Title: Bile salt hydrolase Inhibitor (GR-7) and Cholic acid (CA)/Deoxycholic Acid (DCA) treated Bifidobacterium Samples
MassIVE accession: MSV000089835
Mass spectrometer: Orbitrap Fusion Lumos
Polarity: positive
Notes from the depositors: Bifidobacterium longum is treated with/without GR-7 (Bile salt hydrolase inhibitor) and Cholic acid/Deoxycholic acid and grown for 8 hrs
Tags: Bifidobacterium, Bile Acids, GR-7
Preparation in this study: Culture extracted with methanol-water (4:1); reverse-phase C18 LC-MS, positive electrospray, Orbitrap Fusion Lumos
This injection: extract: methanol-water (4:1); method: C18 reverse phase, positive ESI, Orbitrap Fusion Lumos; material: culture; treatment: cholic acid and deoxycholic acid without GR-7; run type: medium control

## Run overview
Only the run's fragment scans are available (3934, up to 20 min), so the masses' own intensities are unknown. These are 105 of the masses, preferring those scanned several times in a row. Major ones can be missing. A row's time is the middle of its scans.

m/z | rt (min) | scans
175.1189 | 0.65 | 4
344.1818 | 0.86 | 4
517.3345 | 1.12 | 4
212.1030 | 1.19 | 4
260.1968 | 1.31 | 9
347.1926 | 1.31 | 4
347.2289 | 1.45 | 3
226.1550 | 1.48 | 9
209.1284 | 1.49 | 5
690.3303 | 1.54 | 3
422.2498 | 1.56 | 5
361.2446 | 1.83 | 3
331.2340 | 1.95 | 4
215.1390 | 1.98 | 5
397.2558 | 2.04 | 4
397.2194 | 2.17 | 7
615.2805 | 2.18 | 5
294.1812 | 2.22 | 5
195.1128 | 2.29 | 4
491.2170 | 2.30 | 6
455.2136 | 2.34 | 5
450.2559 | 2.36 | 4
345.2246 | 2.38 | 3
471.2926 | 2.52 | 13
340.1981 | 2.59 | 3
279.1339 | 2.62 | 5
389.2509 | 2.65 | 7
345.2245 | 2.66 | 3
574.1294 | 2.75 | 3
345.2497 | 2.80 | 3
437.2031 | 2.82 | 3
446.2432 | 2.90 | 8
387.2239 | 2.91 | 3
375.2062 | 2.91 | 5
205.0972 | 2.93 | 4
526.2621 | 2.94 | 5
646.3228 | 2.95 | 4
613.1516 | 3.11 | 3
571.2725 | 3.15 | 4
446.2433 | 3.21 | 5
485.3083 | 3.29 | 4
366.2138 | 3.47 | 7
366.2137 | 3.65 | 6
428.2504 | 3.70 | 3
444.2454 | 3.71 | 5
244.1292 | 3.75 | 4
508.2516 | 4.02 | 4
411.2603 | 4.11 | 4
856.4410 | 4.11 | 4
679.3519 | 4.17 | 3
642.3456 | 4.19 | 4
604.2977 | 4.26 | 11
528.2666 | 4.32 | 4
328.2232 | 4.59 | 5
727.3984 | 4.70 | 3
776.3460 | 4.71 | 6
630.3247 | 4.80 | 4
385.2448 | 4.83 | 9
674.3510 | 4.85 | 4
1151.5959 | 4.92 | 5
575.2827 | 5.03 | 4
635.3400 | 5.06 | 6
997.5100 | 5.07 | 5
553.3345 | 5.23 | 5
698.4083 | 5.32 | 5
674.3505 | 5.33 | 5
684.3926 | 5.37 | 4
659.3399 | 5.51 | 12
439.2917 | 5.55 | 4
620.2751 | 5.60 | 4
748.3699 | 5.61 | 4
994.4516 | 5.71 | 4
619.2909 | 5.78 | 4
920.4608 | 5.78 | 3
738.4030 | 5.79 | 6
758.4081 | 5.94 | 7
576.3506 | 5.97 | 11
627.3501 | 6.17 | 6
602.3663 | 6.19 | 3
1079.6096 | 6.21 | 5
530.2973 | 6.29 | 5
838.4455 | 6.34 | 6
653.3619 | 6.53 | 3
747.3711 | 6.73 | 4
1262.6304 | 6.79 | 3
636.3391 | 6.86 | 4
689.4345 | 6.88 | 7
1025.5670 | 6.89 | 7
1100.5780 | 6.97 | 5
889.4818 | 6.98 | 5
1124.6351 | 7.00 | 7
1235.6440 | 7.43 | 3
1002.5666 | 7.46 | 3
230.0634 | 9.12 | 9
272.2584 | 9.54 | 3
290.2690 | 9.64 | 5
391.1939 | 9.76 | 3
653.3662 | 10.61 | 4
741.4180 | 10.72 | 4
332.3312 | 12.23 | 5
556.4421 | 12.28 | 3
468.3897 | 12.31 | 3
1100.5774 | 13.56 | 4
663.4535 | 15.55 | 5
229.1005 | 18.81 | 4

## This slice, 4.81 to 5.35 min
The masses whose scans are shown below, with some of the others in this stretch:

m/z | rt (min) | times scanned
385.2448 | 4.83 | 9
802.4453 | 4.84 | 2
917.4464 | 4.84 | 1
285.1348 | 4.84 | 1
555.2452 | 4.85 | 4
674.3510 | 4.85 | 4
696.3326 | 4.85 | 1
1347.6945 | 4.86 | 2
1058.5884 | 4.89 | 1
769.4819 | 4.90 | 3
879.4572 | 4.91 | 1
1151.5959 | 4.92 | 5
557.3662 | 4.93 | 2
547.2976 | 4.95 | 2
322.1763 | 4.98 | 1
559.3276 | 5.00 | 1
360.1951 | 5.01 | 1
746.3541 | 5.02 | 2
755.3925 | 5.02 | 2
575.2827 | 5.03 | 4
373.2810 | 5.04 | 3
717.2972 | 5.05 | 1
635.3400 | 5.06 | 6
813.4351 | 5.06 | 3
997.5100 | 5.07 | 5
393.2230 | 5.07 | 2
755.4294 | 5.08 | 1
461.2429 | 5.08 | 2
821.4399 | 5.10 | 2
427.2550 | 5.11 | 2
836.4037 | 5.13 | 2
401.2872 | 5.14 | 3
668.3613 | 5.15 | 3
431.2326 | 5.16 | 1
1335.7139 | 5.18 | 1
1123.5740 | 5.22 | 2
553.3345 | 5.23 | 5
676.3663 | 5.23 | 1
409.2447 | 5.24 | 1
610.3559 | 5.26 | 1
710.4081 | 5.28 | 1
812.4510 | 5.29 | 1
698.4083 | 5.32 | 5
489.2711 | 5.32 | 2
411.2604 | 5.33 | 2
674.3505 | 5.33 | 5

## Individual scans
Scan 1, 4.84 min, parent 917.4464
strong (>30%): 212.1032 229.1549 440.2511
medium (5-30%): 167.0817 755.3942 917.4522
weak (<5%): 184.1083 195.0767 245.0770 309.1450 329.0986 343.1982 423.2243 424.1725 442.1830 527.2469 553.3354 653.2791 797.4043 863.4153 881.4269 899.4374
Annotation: Losses from the precursor: C6H10O5 to 755.3942. Low-mass fragments fit 167.0817 C8H11N2O2+. Formula: undetermined. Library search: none.

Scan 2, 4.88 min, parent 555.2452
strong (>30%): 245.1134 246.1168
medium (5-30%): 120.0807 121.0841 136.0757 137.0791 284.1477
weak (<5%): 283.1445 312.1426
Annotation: The ion is C28H35N4O8+. Class: Polypeptides.
Peak formulas, by exact mass: 120.0807 C8H10N+; 136.0757 C8H10NO+; 245.1134 C10H17N2O5+; 283.1445 C17H19N2O2+

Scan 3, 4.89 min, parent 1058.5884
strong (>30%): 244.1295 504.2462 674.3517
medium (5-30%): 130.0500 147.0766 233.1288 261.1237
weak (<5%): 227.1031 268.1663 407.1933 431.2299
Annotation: Low-mass fragments fit 147.0766 C5H11N2O3+, 130.0500 C5H8NO3+. Formula: undetermined. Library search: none.

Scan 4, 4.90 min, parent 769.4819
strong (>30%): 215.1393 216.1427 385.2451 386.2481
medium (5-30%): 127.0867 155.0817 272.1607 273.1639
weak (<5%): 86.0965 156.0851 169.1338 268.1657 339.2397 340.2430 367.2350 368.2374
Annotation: The ion is C36H65N8O10+. Class: Polypeptides.
Peak formulas, by exact mass: 127.0867 C6H11N2O+; 155.0817 C7H11N2O2+; 169.1338 C9H17N2O+; 215.1393 C10H19N2O3+; 386.2481 C27H32NO+

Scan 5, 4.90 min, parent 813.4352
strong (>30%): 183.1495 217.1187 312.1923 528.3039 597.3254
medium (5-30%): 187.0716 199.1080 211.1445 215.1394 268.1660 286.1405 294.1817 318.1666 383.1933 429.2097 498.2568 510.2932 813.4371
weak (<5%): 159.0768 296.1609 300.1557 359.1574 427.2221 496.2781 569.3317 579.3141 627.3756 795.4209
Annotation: Likely formula C36H60N8O13 ([M+H]+, ion C36H61N8O13+).
Peak formulas, by exact mass: 183.1495 C10H19N2O+; 199.1080 C9H15N2O3+; 211.1445 C11H19N2O2+; 215.1394 C10H19N2O3+; 268.1660 C13H22N3O3+; 294.1817 C15H24N3O3+; 429.2097 C17H29N6O7+; 813.4371 precursor

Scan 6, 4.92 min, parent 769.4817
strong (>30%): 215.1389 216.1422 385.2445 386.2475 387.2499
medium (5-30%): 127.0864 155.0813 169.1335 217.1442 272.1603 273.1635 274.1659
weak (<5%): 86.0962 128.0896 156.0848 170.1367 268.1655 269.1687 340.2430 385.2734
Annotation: The ion is C36H65N8O10+. Class: Polypeptides.
Peak formulas, by exact mass: 86.0962 C5H12N+; 127.0864 C6H11N2O+; 155.0813 C7H11N2O2+; 169.1335 C9H17N2O+; 215.1389 C10H19N2O3+; 272.1603 C12H22N3O4+; 386.2475 C27H32NO+

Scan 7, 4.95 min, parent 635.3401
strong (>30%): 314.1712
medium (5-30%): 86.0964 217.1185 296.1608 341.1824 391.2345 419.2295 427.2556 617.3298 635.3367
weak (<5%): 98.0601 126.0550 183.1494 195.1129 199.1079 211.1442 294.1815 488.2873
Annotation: Likely formula C30H46N6O9 ([M+H]+, ion C30H47N6O9+). Class: Polypeptides.
Candidates for C30H46N6O9 [M+H]+, with the chance of each: CC(C)CC(NC(=O)C1CCCN1C(=O)C1CCC(=O)N1)C(=O)N1CCCC1C(=O)N1CCCC1C(=O)NC(C(=O)O)C(C)O (in silico), p=13%; CCC(C)C(NC(=O)C1CCCN1C(=O)C1CCC(=O)N1)C(=O)N1CCCC1C(=O)N1CCCC1C(=O)NC(C(=O)O)C(C)O (in silico), p=3%; not listed, p=84%
Peak formulas, by exact mass: 86.0964 C5H12N+; 211.1442 C11H19N2O2+; 217.1185 C9H17N2O4+; 296.1608 C14H22N3O4+; 314.1712 C14H24N3O5+; 341.1824 C15H25N4O5+; 391.2345 C20H31N4O4+; 419.2295 C21H31N4O5+; 427.2556 C20H35N4O6+; 617.3298 C30H45N6O8+ (H2O lost); 635.3367 precursor

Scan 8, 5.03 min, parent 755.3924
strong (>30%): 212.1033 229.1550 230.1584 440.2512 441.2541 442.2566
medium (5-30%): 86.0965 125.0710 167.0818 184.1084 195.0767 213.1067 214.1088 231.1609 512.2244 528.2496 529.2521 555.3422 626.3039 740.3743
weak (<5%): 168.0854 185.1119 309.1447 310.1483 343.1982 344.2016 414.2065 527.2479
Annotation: Best ion formula, uncertain: C33H55N8O12+.
Peak formulas, by exact mass: 86.0965 C5H12N+; 125.0710 C6H9N2O+; 167.0818 C8H11N2O2+; 184.1084 C8H14N3O2+; 195.0767 C9H11N2O3+; 212.1033 C9H14N3O3+; 229.1550 C11H21N2O3+; 414.2065 C27H28NO3+; 442.2566 C22H32N7O3+; 512.2244 C23H34N3O10+; 527.2479 C26H39O11+; 626.3039 C28H44N5O11+ (C5H11N3O lost)

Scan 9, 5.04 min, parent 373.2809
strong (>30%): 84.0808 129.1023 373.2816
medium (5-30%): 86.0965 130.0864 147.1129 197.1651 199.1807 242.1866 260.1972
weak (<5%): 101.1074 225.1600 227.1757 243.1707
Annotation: [M+H]+ of C18H36N4O4; a weak lead is Lys-Ile-Leu, CCC(C)C(NC(=O)C(N)CCCCN)C(=O)NC(CC(C)C)C(=O)O or something close to it. Class: Polypeptides.
Peak formulas, by exact mass: 84.0808 C5H10N+; 86.0965 C5H12N+; 129.1023 C6H13N2O+; 130.0864 C6H12NO2+; 147.1129 C6H15N2O2+; 197.1651 C11H21N2O+ (C7H16N2O3 lost); 199.1807 C11H23N2O+ (C7H14N2O3 lost); 242.1866 C12H24N3O2+ (C6H13NO2 lost); 260.1972 C12H26N3O3+ (C6H11NO lost); 373.2816 precursor

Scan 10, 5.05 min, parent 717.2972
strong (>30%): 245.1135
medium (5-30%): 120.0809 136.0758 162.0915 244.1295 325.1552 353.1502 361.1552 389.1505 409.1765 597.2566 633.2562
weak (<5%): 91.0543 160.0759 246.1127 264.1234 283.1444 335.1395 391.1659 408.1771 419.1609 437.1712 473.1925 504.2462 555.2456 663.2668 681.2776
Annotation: Low-mass fragments fit 136.0758 C8H10NO+, 120.0809 C8H10N+. Formula: undetermined. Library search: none.

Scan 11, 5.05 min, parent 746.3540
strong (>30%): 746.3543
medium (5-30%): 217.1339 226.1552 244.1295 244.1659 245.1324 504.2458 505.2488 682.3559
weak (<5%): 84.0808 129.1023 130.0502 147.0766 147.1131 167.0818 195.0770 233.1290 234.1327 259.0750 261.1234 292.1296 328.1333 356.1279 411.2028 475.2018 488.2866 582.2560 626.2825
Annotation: Likely formula C35H51N7O9S ([M+H]+, ion C35H52N7O9S+). A better scan would help confirm this.
Candidates for C35H51N7O9S [M+H]+, with the chance of each: CS(=O)CCC(NC(=O)C1CCC(=O)N1)C(=O)N1CCCC1C(=O)NC(Cc1ccccc1)C(=O)N1CCCC1C(=O)NC(CCCCN)C(=O)O (in silico), p=13%; not listed, p=87%
Peak formulas, by exact mass: 84.0808 C5H10N+; 129.1023 C6H13N2O+; 130.0502 C5H8NO3+; 147.0766 C5H11N2O3+; 147.1131 C6H15N2O2+; 167.0818 C8H11N2O2+; 195.0770 C9H11N2O3+; 217.1339 C13H17N2O+; 226.1552 C11H20N3O2+; 233.1290 C13H17N2O2+; 234.1327 C10H20NO5+; 244.1659 C11H22N3O3+; 261.1234 C14H17N2O3+; 582.2560 C29H36N5O8+ (C6H16N2OS lost); 626.2825 C31H40N5O9+ (C4H12N2S lost); 682.3559 C34H48N7O8+ (CH4OS lost); 746.3543 precursor

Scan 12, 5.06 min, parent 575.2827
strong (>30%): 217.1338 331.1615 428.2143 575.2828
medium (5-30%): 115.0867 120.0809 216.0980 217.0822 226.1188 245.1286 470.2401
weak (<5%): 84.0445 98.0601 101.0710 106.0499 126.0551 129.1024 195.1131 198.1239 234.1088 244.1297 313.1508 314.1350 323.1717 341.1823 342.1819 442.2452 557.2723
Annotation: [M+H]+ of C27H38N6O8; probably NC(=O)CCC(NC(=O)C1CCCN1C(=O)C1CCCN1C(=O)C(N)Cc1ccccc1)C(=O)NC(CO)C(=O)O or a near isomer. Class: Polypeptides.
Peak formulas, by exact mass: 98.0601 C5H8NO+; 101.0710 C4H9N2O+; 115.0867 C5H11N2O+; 120.0809 C8H10N+; 126.0551 C6H8NO2+; 195.1131 C10H15N2O2+; 198.1239 C9H16N3O2+; 216.0980 C8H14N3O4+; 217.1338 C13H17N2O+; 226.1188 C10H16N3O3+; 234.1088 C8H16N3O5+; 245.1286 C14H17N2O2+; 313.1508 C13H21N4O5+; 314.1350 C13H20N3O6+; 323.1717 C15H23N4O4+; 331.1615 C13H23N4O6+; 342.1819 C19H24N3O3+; 428.2143 C18H30N5O7+ (C9H9NO lost); 470.2401 C24H32N5O5+ (C3H7NO3 lost); 557.2723 C27H37N6O7+ (H2O lost); 575.2828 precursor

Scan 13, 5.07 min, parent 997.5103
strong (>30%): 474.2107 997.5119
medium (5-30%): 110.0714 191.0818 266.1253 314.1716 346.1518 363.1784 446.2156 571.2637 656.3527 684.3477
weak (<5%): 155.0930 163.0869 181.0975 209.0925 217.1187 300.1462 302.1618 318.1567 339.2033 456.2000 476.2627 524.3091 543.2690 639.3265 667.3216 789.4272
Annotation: Likely formula C46H68N12O13 ([M+H]+, ion C46H69N12O13+).
Candidates for C46H68N12O13 [M+H]+, with the chance of each: CC(C)CC(NC(=O)C1CCCN1C(=O)C(CCC(N)=O)NC(=O)C(Cc1cnc[nH]1)NC(=O)C1CCCN1C(=O)C1CCC(=O)N1)C(=O)N1CCCC1C(=O)N1CCCC1C(=O)NC(C(=O)O)C(C)O (in silico), p=8%; CCC(C)C(NC(=O)C1CCCN1C(=O)C(CCC(N)=O)NC(=O)C(Cc1cnc[nH]1)NC(=O)C1CCCN1C(=O)C1CCC(=O)N1)C(=O)N1CCCC1C(=O)N1CCCC1C(=O)NC(C(=O)O)C(C)O (in silico), p=3%; not listed, p=89%
Peak formulas, by exact mass: 110.0714 C5H8N3+; 155.0930 C6H11N4O+; 181.0975 C9H13N2O2+; 191.0818 C10H11N2O2+; 266.1253 C11H16N5O3+; 300.1462 C15H18N5O2+; 997.5119 precursor

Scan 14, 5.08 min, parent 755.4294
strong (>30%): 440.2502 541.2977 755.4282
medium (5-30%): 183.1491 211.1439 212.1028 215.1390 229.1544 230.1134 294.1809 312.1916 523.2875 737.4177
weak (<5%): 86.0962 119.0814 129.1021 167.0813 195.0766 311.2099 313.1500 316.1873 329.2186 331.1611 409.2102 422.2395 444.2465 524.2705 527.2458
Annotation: Losses from the precursor: H2O to 737.4177. Low-mass fragments fit 167.0813 C8H11N2O2+, 129.1021 C6H13N2O+, 119.0814 C4H11N2O2+, 86.0962 C5H12N+. Tentative formulas, best first: C34H59N8O11+, score 0.25. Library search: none.

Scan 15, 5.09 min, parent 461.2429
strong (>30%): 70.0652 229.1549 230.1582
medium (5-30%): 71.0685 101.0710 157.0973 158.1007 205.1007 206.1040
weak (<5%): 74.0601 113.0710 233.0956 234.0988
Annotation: The ion is C20H37N4O6S+. Class: Carboxylic acids and derivatives.
Peak formulas, by exact mass: 70.0652 C4H8N+; 101.0710 C4H9N2O+; 157.0973 C7H13N2O2+; 229.1549 C11H21N2O3+

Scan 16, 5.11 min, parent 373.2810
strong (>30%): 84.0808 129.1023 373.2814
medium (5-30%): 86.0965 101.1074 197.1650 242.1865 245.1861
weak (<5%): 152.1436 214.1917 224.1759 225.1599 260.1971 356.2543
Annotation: [M+H]+ of C18H36N4O4; a weak lead is Leu-Lys-Leu, CC(C)CC(N)C(=O)NC(CCCCN)C(=O)NC(CC(C)C)C(=O)O or something close to it. Class: Polypeptides.
Peak formulas, by exact mass: 84.0808 C5H10N+; 86.0965 C5H12N+; 101.1074 C5H13N2+; 129.1023 C6H13N2O+; 197.1650 C11H21N2O+ (C7H16N2O3 lost); 224.1759 C12H22N3O+ (C6H15NO3 lost); 242.1865 C12H24N3O2+ (C6H13NO2 lost); 245.1861 C12H25N2O3+ (C6H12N2O lost); 373.2814 precursor

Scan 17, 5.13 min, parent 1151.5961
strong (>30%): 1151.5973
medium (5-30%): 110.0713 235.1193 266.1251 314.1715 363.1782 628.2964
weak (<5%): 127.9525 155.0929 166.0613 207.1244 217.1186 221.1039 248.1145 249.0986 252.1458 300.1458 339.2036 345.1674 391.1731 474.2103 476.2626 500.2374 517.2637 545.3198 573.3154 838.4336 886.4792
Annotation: Low-mass fragments fit 155.0929 C6H11N4O+, 110.0713 C5H8N3+. Possible markers: 110.0713 (histidine immonium). Formula: undetermined. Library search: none.

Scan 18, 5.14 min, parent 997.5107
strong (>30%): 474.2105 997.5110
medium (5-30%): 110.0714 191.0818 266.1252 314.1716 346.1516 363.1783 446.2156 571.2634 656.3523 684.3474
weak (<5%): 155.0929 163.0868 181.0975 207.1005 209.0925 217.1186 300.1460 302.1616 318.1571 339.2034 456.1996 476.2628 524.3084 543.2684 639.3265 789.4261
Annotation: Likely formula C46H68N12O13 ([M+H]+, ion C46H69N12O13+).
Candidates for C46H68N12O13 [M+H]+, with the chance of each: CC(C)CC(NC(=O)C1CCCN1C(=O)C(CCC(N)=O)NC(=O)C(Cc1cnc[nH]1)NC(=O)C1CCCN1C(=O)C1CCC(=O)N1)C(=O)N1CCCC1C(=O)N1CCCC1C(=O)NC(C(=O)O)C(C)O (in silico), p=8%; CCC(C)C(NC(=O)C1CCCN1C(=O)C(CCC(N)=O)NC(=O)C(Cc1cnc[nH]1)NC(=O)C1CCCN1C(=O)C1CCC(=O)N1)C(=O)N1CCCC1C(=O)N1CCCC1C(=O)NC(C(=O)O)C(C)O (in silico), p=3%; not listed, p=89%
Peak formulas, by exact mass: 110.0714 C5H8N3+; 155.0929 C6H11N4O+; 163.0868 C9H11N2O+; 181.0975 C9H13N2O2+; 191.0818 C10H11N2O2+; 209.0925 C10H13N2O3+; 266.1252 C11H16N5O3+; 300.1460 C15H18N5O2+; 997.5110 precursor

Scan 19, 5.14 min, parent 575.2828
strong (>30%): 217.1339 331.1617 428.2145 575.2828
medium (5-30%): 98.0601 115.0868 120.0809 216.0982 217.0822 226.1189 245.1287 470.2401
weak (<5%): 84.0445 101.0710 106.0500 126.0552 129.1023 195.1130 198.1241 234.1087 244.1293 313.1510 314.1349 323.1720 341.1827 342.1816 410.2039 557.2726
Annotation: [M+H]+ of C27H38N6O8; probably NC(=O)CCC(NC(=O)C1CCCN1C(=O)C1CCCN1C(=O)C(N)Cc1ccccc1)C(=O)NC(CO)C(=O)O or a near isomer. Class: Polypeptides.
Peak formulas, by exact mass: 84.0445 C4H6NO+; 98.0601 C5H8NO+; 101.0710 C4H9N2O+; 115.0868 C5H11N2O+; 120.0809 C8H10N+; 126.0552 C6H8NO2+; 195.1130 C10H15N2O2+; 198.1241 C9H16N3O2+; 216.0982 C8H14N3O4+; 217.1339 C13H17N2O+; 226.1189 C10H16N3O3+; 234.1087 C8H16N3O5+; 245.1287 C14H17N2O2+; 313.1510 C13H21N4O5+; 314.1349 C13H20N3O6+; 323.1720 C15H23N4O4+; 331.1617 C13H23N4O6+; 342.1816 C19H24N3O3+; 428.2145 C18H30N5O7+ (C9H9NO lost); 470.2401 C24H32N5O5+ (C3H7NO3 lost); 557.2726 C27H37N6O7+ (H2O lost); 575.2828 precursor

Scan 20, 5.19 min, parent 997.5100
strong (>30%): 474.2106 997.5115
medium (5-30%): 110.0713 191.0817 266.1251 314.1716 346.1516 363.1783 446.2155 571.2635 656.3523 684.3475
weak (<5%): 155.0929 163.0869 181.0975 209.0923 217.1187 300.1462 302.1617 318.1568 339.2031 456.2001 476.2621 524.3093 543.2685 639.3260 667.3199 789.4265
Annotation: Likely formula C46H68N12O13 ([M+H]+, ion C46H69N12O13+).
Candidates for C46H68N12O13 [M+H]+, with the chance of each: CC(C)CC(NC(=O)C1CCCN1C(=O)C(CCC(N)=O)NC(=O)C(Cc1cnc[nH]1)NC(=O)C1CCCN1C(=O)C1CCC(=O)N1)C(=O)N1CCCC1C(=O)N1CCCC1C(=O)NC(C(=O)O)C(C)O (in silico), p=8%; CCC(C)C(NC(=O)C1CCCN1C(=O)C(CCC(N)=O)NC(=O)C(Cc1cnc[nH]1)NC(=O)C1CCCN1C(=O)C1CCC(=O)N1)C(=O)N1CCCC1C(=O)N1CCCC1C(=O)NC(C(=O)O)C(C)O (in silico), p=3%; not listed, p=89%
Peak formulas, by exact mass: 110.0713 C5H8N3+; 155.0929 C6H11N4O+; 163.0869 C9H11N2O+; 181.0975 C9H13N2O2+; 191.0817 C10H11N2O2+; 209.0923 C10H13N2O3+; 266.1251 C11H16N5O3+; 300.1462 C15H18N5O2+; 318.1568 C15H20N5O3+; 997.5115 precursor

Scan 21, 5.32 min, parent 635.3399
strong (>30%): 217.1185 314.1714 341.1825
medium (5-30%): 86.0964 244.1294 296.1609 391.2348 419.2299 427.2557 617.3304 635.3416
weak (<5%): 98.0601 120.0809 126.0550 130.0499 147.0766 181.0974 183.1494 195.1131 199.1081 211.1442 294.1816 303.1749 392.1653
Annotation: Likely formula C30H46N6O9 ([M+H]+, ion C30H47N6O9+). Class: Polypeptides.
Candidates for C30H46N6O9 [M+H]+, with the chance of each: CC(C)CC(NC(=O)C1CCCN1C(=O)C1CCC(=O)N1)C(=O)N1CCCC1C(=O)N1CCCC1C(=O)NC(C(=O)O)C(C)O (in silico), p=13%; CCC(C)C(NC(=O)C1CCCN1C(=O)C1CCC(=O)N1)C(=O)N1CCCC1C(=O)N1CCCC1C(=O)NC(C(=O)O)C(C)O (in silico), p=3%; not listed, p=84%
Peak formulas, by exact mass: 86.0964 C5H12N+; 211.1442 C11H19N2O2+; 244.1294 C10H18N3O4+; 296.1609 C14H22N3O4+; 314.1714 C14H24N3O5+; 341.1825 C15H25N4O5+; 427.2557 C20H35N4O6+; 617.3304 C30H45N6O8+ (H2O lost); 635.3416 precursor

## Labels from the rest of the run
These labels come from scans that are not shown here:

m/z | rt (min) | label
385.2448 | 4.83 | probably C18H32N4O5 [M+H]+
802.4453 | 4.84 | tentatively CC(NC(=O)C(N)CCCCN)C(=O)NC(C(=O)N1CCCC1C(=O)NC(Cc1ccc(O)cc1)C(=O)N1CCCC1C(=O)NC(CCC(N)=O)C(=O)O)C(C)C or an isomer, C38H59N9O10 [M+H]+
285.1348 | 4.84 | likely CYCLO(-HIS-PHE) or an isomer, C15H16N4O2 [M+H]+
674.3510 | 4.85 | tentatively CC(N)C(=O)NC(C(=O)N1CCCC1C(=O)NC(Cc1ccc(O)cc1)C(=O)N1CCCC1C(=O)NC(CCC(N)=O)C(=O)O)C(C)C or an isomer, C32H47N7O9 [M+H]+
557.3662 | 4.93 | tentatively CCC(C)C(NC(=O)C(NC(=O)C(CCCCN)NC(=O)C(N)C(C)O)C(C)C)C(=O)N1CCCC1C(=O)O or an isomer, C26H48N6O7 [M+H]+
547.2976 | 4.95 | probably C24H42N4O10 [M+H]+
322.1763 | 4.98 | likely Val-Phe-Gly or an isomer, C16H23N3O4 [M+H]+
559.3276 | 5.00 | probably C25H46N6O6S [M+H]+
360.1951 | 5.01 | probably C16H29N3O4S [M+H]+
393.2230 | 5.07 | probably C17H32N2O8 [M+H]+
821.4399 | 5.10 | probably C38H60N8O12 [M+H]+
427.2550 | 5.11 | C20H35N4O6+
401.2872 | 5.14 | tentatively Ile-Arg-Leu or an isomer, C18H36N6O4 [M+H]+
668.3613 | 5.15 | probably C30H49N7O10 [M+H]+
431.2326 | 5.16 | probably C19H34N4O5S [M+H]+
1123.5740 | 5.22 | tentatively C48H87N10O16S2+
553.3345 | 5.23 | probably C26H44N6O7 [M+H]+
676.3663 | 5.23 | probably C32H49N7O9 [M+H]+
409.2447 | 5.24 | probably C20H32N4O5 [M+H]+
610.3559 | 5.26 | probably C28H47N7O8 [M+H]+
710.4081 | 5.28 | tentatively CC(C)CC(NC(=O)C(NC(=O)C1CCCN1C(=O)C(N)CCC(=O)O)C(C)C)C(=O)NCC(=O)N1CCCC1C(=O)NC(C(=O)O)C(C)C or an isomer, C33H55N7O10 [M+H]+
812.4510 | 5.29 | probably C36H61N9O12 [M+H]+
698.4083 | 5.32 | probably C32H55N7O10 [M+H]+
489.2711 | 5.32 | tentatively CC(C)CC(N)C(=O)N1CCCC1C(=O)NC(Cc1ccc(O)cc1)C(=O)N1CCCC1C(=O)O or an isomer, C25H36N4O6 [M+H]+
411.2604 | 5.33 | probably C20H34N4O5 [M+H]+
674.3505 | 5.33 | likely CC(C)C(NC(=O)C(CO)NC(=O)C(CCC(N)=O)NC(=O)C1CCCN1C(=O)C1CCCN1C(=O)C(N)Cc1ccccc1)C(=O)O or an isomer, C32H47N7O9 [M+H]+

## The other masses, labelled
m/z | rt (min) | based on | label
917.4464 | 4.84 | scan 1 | unassigned
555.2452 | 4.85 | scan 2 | C28H35N4O8+
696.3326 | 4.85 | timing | probably [M+Na]+ of the molecule that gives 674.3510 (C32H47N7O9)
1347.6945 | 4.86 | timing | probably [2M+H]+ of the molecule that gives 674.3510 (C32H47N7O9)
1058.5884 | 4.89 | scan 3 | unassigned
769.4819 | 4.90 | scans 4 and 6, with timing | probably [2M+H]+ of the molecule that gives 385.2448 (C18H32N4O5)
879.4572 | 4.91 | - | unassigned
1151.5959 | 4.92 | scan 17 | unassigned
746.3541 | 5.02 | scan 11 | probably C35H51N7O9S [M+H]+
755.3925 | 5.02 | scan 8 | tentatively C33H55N8O12+
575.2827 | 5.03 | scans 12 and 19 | likely NC(=O)CCC(NC(=O)C1CCCN1C(=O)C1CCCN1C(=O)C(N)Cc1ccccc1)C(=O)NC(CO)C(=O)O or an isomer, C27H38N6O8 [M+H]+
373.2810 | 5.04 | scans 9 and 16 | tentatively Lys-Ile-Leu or an isomer, C18H36N4O4 [M+H]+
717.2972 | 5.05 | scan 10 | unassigned
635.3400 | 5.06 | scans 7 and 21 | probably C30H46N6O9 [M+H]+
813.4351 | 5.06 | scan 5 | probably C36H60N8O13 [M+H]+
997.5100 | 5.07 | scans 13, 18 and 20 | probably C46H68N12O13 [M+H]+
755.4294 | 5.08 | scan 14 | unassigned
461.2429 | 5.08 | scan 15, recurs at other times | C20H37N4O6S+ (perhaps background, or a peak's tail)
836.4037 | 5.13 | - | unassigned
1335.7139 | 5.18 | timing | probably [2M+H]+ of the molecule that gives 668.3613 (C30H49N7O10)

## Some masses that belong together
- At 4.83 min, 2 masses probably come from one molecule, C18H32N4O5: 385.2448 [M+H]+ and 769.4819 [2M+H]+.
- At 4.85 min, 3 masses probably come from one molecule, tentatively CC(N)C(=O)NC(C(=O)N1CCCC1C(=O)NC(Cc1ccc(O)cc1)C(=O)N1CCCC1C(=O)NC(CCC(N)=O)C(=O)O)C(C)C or an isomer (C32H47N7O9): 674.3510 [M+H]+, 696.3326 [M+Na]+ and 1347.6945 [2M+H]+.
- At 5.15 min, 2 masses probably come from one molecule, C30H49N7O10: 668.3613 [M+H]+ and 1335.7139 [2M+H]+.